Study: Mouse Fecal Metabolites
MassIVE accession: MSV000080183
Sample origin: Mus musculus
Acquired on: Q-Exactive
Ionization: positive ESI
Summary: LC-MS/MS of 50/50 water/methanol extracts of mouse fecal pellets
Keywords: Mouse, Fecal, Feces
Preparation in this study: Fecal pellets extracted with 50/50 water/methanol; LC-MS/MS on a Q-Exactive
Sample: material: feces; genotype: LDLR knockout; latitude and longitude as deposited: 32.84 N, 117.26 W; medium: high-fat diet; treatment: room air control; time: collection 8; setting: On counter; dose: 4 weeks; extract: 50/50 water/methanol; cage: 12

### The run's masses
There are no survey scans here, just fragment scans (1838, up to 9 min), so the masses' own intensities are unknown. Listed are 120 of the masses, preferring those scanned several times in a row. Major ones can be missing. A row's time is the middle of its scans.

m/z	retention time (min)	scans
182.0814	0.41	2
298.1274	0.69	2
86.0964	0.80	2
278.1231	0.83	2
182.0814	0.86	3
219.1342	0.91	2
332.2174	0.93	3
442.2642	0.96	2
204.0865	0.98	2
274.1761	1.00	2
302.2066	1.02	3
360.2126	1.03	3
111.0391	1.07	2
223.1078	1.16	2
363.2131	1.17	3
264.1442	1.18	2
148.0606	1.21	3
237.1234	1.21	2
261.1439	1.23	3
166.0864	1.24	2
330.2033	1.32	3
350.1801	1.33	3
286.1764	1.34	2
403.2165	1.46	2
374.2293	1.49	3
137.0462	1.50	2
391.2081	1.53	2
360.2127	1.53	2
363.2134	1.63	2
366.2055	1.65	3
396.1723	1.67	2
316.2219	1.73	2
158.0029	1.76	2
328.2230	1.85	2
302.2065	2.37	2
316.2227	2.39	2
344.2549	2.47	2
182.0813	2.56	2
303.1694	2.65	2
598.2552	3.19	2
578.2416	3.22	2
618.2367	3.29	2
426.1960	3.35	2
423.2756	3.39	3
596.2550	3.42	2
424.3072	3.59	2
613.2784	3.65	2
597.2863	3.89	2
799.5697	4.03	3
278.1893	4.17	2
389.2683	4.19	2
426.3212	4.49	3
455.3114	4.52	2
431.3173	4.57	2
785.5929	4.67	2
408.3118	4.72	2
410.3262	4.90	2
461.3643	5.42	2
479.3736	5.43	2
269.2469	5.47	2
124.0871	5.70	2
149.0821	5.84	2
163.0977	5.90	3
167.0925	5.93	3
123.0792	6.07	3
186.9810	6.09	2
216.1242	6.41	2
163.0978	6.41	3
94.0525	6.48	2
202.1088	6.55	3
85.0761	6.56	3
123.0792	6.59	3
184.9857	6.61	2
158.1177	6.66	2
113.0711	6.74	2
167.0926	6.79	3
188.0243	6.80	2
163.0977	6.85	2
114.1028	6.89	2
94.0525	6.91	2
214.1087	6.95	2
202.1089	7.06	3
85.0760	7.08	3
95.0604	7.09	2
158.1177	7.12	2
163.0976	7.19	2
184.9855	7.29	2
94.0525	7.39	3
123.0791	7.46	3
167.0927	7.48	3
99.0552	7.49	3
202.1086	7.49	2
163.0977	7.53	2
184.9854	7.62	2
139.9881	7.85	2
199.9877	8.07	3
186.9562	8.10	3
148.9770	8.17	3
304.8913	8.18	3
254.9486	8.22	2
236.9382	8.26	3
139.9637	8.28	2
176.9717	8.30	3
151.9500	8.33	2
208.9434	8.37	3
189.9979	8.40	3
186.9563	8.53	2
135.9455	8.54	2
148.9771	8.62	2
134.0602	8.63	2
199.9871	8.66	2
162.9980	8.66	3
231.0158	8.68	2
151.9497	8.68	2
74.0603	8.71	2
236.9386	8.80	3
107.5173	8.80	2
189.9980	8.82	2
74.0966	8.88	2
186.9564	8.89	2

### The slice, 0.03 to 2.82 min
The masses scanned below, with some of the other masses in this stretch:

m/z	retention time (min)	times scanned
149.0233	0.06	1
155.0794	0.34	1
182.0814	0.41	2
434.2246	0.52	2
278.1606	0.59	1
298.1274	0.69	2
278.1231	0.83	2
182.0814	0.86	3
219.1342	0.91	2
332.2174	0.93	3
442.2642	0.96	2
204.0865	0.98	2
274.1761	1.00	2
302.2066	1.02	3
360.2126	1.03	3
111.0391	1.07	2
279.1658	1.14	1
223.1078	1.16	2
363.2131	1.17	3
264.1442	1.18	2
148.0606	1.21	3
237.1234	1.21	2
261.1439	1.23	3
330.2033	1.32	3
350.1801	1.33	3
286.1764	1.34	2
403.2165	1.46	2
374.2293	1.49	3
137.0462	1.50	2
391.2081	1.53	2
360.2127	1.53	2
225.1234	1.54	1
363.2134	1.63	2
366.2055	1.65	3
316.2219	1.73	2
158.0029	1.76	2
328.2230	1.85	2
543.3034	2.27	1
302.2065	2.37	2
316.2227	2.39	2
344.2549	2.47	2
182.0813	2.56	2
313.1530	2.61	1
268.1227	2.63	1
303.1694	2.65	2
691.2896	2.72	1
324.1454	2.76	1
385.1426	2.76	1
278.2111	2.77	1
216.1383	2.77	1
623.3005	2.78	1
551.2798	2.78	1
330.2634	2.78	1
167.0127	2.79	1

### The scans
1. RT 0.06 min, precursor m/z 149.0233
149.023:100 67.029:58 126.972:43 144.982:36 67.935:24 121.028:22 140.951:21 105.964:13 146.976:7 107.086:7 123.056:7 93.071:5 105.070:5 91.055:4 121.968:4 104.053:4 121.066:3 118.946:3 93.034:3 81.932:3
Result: Best ion formula, uncertain: C8H5O3+. A better scan would help confirm this. Some main peaks are unassigned, so the spectrum may be mixed.

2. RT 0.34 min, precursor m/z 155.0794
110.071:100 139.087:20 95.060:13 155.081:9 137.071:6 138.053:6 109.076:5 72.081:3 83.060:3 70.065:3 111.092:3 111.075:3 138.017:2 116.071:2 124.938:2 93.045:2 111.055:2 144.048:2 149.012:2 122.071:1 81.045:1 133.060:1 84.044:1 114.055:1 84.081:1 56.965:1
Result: Best ion formula, uncertain: C5H12N2NaO2+. May be an in-source fragment.

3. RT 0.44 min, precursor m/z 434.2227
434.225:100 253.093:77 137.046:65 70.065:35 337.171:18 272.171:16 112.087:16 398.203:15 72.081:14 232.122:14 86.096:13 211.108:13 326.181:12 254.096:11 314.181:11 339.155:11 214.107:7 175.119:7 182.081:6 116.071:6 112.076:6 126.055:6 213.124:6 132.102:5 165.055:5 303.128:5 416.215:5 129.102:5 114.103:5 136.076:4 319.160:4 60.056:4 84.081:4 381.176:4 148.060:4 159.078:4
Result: C17H32N5O8+; most likely C17H31N5O8 as [M+H]+. No structure assigned. Class: Carboxylic acids and derivatives. A better scan would help confirm this.
Peak formulas, by exact mass:
  70.065 C4H8N+
  72.081 C4H10N+
  84.081 C5H10N+
  86.096 C5H12N+
  112.076 C6H10NO+
  112.087 C5H10N3+
  114.103 C5H12N3+
  116.071 C5H10NO2+
  126.055 C6H8NO2+
  129.102 C6H13N2O+
  132.102 C6H14NO2+
  136.076 C8H10NO+
  137.046 C5H5N4O+
  148.060 C5H10NO4+
  165.055 C9H9O3+
  175.119 C6H15N4O2+
  182.081 C9H12NO3+
  211.108 C10H15N2O3+
  213.124 C10H17N2O3+
  214.107 C10H16NO4+
  232.122 C13H16N2O2+•
  253.093 C9H17O8+
  272.171 C11H22N5O3+
  319.160 C12H23N4O6+
  337.171 C12H25N4O7+ (C5H7NO lost)
  339.155 C16H23N2O6+
  381.176 C17H25N4O6+ (2 H2O + NH3 lost)
  398.203 C17H28N5O6+ (2 H2O lost)
  416.215 C17H30N5O7+ (H2O lost)
  434.225 C17H32N5O8+ precursor

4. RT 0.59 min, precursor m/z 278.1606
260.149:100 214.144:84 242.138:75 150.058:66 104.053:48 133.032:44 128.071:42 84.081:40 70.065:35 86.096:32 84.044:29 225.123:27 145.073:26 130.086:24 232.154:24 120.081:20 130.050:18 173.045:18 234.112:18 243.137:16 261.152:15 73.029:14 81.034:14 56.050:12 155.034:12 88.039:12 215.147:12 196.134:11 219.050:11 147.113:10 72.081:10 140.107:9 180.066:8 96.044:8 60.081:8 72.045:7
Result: Best ion formula, uncertain: C12H24NO6+.
Peak formulas, by exact mass:
  56.050 C3H6N+
  60.081 C3H10N+
  70.065 C4H8N+
  72.045 C3H6NO+
  72.081 C4H10N+
  73.029 C3H5O2+
  81.034 C5H5O+
  84.044 C4H6NO+
  84.081 C5H10N+
  86.096 C5H12N+
  88.039 C3H6NO2+
  96.044 C5H6NO+
  120.081 C8H10N+
  128.071 C6H10NO2+
  130.050 C5H8NO3+
  130.086 C6H12NO2+
  140.107 C8H14NO+
  180.066 C9H10NO3+
  196.134 C11H18NO2+
  214.144 C11H20NO3+ (CH2O2 + H2O lost)
  232.154 C11H22NO4+ (CH2O2 lost)
  242.138 C12H20NO4+ (2 H2O lost)
  260.149 C12H22NO5+ (H2O lost)

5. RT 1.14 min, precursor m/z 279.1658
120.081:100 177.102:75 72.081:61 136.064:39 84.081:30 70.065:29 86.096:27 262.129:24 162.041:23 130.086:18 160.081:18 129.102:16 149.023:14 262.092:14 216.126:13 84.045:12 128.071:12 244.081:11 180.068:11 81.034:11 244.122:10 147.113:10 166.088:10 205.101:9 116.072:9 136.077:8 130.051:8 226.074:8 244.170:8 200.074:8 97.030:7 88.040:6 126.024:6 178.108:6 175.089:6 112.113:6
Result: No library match. No formula scored well. Fragments with one fitting formula: 120.081 C8H10N+, 88.040 C3H6NO2+, 86.096 C5H12N+, 84.081 C5H10N+, 84.045 C4H6NO+, 72.081 C4H10N+, 70.065 C4H8N+. Often a marker: 120.081 (phenylalanine immonium), 86.096 (leucine or isoleucine immonium), 84.081 (lysine or pipecolate immonium); isomers are possible.

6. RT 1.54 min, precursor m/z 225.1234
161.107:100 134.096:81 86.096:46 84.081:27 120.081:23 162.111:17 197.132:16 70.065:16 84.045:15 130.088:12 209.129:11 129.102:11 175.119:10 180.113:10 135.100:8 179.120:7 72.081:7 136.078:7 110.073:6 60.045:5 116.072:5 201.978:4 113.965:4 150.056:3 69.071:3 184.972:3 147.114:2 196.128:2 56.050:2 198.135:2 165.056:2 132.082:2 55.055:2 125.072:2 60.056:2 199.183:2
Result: C11H17N2O3+; most likely C11H16N2O3 as [M+H]+. No structure assigned. A better scan would help confirm this.
Candidates for C11H16N2O3 [M+H]+, with the chance of each:
  2-amino-6-(2-formylpyrrol-1-yl)hexanoic acid, NC(CCCCn1cccc1C=O)C(=O)O (0.16)
  O=CNC(CCCCn1cccc1)C(=O)O (in silico) (0.04)
  none of these (0.80)
Peak formulas, by exact mass:
  60.045 C2H6NO+
  70.065 C4H8N+
  72.081 C4H10N+
  84.045 C4H6NO+
  84.081 C5H10N+
  86.096 C5H12N+
  120.081 C8H10N+
  129.102 C6H13N2O+ (C5H4O2 lost)
  134.096 C9H12N+ (C2H5NO3 lost)
  161.107 C10H13N2+ (CH2O2 + H2O lost)

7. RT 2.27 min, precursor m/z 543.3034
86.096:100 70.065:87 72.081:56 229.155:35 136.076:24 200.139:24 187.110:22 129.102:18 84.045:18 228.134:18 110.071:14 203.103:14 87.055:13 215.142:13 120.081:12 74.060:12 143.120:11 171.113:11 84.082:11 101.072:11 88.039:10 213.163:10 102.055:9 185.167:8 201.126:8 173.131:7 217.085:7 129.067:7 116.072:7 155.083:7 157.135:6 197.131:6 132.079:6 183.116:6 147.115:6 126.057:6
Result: Best ion formula, uncertain: C25H43N4O9+. Another ion of the same compound would help confirm this.
Peak formulas, by exact mass:
  70.065 C4H8N+
  72.081 C4H10N+
  74.060 C3H8NO+
  84.045 C4H6NO+
  84.082 C5H10N+
  86.096 C5H12N+
  87.055 C3H7N2O+
  88.039 C3H6NO2+
  101.072 C4H9N2O+
  102.055 C4H8NO2+
  110.071 C5H8N3+
  120.081 C8H10N+
  129.102 C6H13N2O+
  136.076 C8H10NO+
  171.113 C8H15N2O2+
  183.116 C14H15+
  187.110 C11H13N3+•
  197.131 C15H17+
  200.139 C9H18N3O2+
  203.103 C8H15N2O4+
  213.163 C16H21+
  215.142 C15H19O+
  217.085 C13H13O3+
  228.134 C10H18N3O3+
  229.155 C11H21N2O3+

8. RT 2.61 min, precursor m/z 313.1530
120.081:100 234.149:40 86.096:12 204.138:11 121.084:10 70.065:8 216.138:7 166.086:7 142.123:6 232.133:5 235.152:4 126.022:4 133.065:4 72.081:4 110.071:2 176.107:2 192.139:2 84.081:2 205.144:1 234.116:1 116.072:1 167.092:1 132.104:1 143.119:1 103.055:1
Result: Tentatively Phe-Phe, NC(Cc1ccccc1)C(=O)NC(Cc1ccccc1)C(=O)O or a related isomer (C18H20N2O3, [M+H]+). Class: Carboxylic acids and derivatives.
Peak formulas, by exact mass:
  70.065 C4H8N+
  86.096 C5H12N+
  120.081 C8H10N+
  142.123 C8H16NO+
  166.086 C9H12NO2+
  204.138 C13H18NO+
  216.138 C14H18NO+ (C4H3NO2 lost)
  232.133 C14H18NO2+ (C4H3NO lost)

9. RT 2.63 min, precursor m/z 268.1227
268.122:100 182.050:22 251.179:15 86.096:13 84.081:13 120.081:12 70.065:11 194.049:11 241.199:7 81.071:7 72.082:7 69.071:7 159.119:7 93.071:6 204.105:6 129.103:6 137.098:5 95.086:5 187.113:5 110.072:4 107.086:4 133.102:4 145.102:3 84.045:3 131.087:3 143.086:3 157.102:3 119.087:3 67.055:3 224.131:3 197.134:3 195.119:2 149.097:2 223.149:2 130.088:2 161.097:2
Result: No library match. No formula scored well. Fragments with one fitting formula: 143.086 C11H11+, 129.103 C6H13N2O+, 120.081 C8H10N+, 119.087 C9H11+, 107.086 C8H11+, 95.086 C7H11+, 93.071 C7H9+, 86.096 C5H12N+, 84.081 C5H10N+, 84.045 C4H6NO+, 81.071 C6H9+, 72.082 C4H10N+, 70.065 C4H8N+, 69.071 C5H9+, 67.055 C5H7+. Often a marker: 120.081 (phenylalanine immonium), 86.096 (leucine or isoleucine immonium), 84.081 (lysine or pipecolate immonium); isomers are possible.

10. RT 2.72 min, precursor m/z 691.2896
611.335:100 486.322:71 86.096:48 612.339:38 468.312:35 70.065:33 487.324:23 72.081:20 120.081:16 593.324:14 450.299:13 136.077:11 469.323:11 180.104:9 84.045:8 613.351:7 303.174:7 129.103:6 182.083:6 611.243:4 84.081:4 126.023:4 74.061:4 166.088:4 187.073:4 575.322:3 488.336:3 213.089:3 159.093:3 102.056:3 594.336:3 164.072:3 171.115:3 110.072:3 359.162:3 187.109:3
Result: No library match. No formula scored well. Losses from the precursor: SO3 to 611.335. Fragments with one fitting formula: 120.081 C8H10N+, 86.096 C5H12N+, 84.045 C4H6NO+, 72.081 C4H10N+, 70.065 C4H8N+. Often a marker: 120.081 (phenylalanine immonium), 86.096 (leucine or isoleucine immonium), 70.065 (proline immonium); isomers are possible.

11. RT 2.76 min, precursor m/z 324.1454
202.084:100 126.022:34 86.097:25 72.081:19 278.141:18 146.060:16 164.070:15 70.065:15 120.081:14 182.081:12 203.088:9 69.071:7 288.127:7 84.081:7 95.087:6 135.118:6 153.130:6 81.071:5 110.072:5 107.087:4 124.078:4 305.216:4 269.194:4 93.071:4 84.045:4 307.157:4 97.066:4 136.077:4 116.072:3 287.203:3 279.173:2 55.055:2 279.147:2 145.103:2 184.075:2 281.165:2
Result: Best ion formula, uncertain: C13H26NO6S+. A better scan would help confirm this.
Peak formulas, by exact mass:
  69.071 C5H9+
  70.065 C4H8N+
  72.081 C4H10N+
  81.071 C6H9+
  84.081 C5H10N+
  86.097 C5H12N+
  95.087 C7H11+
  120.081 C8H10N+
  126.022 C2H8NO3S+
  146.060 C9H8NO+
  164.070 C9H10NO2+
  278.141 C12H24NO4S+ (CH2O2 lost)
  288.127 C13H22NO4S+ (2 H2O lost)

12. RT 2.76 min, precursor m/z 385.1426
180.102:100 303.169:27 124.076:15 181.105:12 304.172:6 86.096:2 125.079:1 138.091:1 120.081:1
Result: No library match. Tentative formulas, best first: C17H25N2O6S+ 0.22.

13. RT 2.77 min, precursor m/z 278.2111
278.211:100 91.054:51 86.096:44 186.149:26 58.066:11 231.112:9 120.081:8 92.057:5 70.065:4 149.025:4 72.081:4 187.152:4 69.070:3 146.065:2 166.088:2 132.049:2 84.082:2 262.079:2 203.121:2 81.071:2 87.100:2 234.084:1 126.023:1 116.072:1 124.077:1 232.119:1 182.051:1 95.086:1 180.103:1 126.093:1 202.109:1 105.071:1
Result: C17H28NO2+; most likely C17H28NO2 as [M]+. No structure assigned.
Candidates for C17H28NO2 [M]+, with the chance of each:
  C[N+](C)(CCCCCCCC(=O)O)Cc1ccccc1 (in silico) (0.17)
  none of these (0.83)
Peak formulas, by exact mass:
  58.066 C3H8N+
  69.070 C5H9+
  70.065 C4H8N+
  72.081 C4H10N+
  84.082 C5H10N+
  86.096 C5H12N+
  91.054 C7H7+
  120.081 C8H10N+
  186.149 C10H20NO2+ (C7H8 lost)
  278.211 C17H28NO2+ precursor

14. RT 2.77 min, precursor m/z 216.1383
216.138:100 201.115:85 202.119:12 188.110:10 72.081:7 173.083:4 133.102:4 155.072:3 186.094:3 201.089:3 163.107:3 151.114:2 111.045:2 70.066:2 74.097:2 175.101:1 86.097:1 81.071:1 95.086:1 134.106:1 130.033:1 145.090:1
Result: C14H18NO+; most likely C14H17NO as [M+H]+. No structure assigned.
Candidates for C14H17NO [M+H]+, with the chance of each:
  6-methoxy-4a-methyl-1,2,3,4-tetrahydrocarbazole, COc1ccc2c(c1)C1(C)CCCCC1=N2 (0.06)
  7-methoxy-9-methyl-1,2,3,4-tetrahydrocarbazole, COc1ccc2c3c(n(C)c2c1)CCCC3 (0.05)
  8-methoxy-5-methyl-2,3,4,9-tetrahydro-1H-carbazole, COc1ccc(C)c2c3c([nH]c12)CCCC3 (0.05)
  COc1cc2c3c(c1)c(C)c(C)n3CCC2 (0.04)
  8-methoxy-9-methyl-1,2,3,4-tetrahydrocarbazole, COc1cccc2c3c(n(C)c12)CCCC3 (0.04)
  none of these (0.76)
Peak formulas, by exact mass:
  72.081 C4H10N+
  133.102 C10H13+ (C4H5NO lost)
  201.115 C13H15NO+•
  216.138 C14H18NO+ precursor

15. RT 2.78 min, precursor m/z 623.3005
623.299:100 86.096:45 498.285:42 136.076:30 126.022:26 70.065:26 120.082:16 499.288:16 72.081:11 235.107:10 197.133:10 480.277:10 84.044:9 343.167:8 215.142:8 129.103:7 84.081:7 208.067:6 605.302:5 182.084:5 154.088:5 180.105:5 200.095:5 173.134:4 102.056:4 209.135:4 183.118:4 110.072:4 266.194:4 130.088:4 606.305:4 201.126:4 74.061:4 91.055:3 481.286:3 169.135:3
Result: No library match. No formula scored well. Fragments with one fitting formula: 102.056 C4H8NO2+, 91.055 C7H7+, 86.096 C5H12N+, 84.081 C5H10N+, 84.044 C4H6NO+, 74.061 C3H8NO+, 72.081 C4H10N+, 70.065 C4H8N+. Often a marker: 86.096 (leucine or isoleucine immonium), 84.044 (glutamate or glutamine fragment), 70.065 (proline immonium); isomers are possible.

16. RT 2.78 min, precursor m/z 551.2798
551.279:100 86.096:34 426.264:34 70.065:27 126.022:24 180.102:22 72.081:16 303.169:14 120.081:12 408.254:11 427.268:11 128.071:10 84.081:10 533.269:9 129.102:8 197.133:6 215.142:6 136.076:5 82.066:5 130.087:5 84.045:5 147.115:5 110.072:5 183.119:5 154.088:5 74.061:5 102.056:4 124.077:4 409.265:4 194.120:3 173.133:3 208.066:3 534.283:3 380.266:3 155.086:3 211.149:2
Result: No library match. Tentative formulas, best first: C24H43N2O12+ 0.22. Losses from the precursor: H2O to 533.269. Fragments with one fitting formula: 173.133 C13H17+, 155.086 C12H11+, 130.087 C6H12NO2+, 120.081 C8H10N+, 102.056 C4H8NO2+, 86.096 C5H12N+, 84.081 C5H10N+, 84.045 C4H6NO+, 82.066 C5H8N+, 74.061 C3H8NO+, 72.081 C4H10N+, 70.065 C4H8N+. Often a marker: 120.081 (phenylalanine immonium), 86.096 (leucine or isoleucine immonium), 84.081 (lysine or pipecolate immonium); isomers are possible.

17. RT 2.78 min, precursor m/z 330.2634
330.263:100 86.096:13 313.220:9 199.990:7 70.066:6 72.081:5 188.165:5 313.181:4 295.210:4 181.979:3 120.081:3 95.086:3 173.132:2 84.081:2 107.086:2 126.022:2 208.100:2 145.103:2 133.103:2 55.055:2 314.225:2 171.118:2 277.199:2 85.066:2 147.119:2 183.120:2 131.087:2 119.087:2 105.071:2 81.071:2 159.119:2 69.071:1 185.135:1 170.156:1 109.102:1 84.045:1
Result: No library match. No formula scored well. Fragments with one fitting formula: 120.081 C8H10N+, 107.086 C8H11+, 105.071 C8H9+, 95.086 C7H11+, 86.096 C5H12N+, 85.066 C5H9O+, 84.081 C5H10N+, 84.045 C4H6NO+, 81.071 C6H9+, 72.081 C4H10N+, 70.066 C4H8N+, 69.071 C5H9+, 55.055 C4H7+. Often a marker: 120.081 (phenylalanine immonium), 86.096 (leucine or isoleucine immonium), 84.081 (lysine or pipecolate immonium); isomers are possible.

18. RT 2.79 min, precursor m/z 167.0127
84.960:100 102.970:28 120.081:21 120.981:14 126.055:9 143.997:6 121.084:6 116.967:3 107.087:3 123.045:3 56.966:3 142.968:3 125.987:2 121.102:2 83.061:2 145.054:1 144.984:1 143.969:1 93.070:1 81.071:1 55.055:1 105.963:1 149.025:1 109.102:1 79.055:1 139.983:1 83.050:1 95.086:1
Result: Probably not a sample metabolite as such: calcium adduct ion, CaC5H7N2O2+. A better scan would help confirm this.

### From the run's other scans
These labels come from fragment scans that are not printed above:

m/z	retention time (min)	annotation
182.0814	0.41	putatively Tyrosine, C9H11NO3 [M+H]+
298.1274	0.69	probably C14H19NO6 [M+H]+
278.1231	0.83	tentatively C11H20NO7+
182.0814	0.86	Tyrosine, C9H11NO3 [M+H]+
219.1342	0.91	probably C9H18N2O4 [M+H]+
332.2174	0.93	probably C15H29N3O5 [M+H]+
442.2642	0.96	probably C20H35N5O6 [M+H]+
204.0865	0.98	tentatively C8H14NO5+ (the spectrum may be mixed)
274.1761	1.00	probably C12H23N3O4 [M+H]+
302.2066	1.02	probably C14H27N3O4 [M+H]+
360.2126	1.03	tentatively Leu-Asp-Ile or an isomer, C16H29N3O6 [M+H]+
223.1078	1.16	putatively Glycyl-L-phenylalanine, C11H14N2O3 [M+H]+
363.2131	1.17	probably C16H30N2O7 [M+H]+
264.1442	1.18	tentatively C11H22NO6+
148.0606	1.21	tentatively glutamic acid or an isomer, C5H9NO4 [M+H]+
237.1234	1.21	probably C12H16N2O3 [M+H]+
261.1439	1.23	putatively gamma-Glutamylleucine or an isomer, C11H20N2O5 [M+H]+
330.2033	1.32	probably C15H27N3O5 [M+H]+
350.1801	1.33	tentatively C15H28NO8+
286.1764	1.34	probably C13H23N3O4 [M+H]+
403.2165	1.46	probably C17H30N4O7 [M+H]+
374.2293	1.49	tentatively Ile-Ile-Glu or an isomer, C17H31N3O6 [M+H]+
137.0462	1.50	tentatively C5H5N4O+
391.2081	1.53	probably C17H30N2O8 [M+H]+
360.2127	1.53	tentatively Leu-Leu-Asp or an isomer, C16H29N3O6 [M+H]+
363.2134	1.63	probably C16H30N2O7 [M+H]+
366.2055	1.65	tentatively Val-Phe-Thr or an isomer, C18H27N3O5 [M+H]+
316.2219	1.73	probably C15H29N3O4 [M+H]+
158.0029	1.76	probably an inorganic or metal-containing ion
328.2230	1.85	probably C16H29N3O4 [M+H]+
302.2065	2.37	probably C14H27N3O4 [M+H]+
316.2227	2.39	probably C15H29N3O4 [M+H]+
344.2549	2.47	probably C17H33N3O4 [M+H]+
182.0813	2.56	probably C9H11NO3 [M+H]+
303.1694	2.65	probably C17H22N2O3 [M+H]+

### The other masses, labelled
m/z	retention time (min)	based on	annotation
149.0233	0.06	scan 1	tentatively C8H5O3+ (the spectrum may be mixed)
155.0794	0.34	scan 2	tentatively C5H12N2NaO2+
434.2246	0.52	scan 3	probably C17H31N5O8 [M+H]+
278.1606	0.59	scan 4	tentatively C12H24NO6+
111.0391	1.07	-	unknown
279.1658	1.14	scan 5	unknown
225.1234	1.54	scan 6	probably C11H16N2O3 [M+H]+
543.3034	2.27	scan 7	tentatively C25H43N4O9+
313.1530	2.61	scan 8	tentatively Phe-Phe or an isomer, C18H20N2O3 [M+H]+
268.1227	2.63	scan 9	unknown
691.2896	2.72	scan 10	unknown
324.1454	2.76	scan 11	tentatively C13H26NO6S+
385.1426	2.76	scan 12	unknown
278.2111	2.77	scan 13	probably C17H28NO2 [M]+
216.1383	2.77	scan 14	probably C14H17NO [M+H]+
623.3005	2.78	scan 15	unknown
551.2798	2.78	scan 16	unknown
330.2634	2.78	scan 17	unknown
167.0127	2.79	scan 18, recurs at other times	probably a calcium adduct ion (perhaps background, or a peak's tail)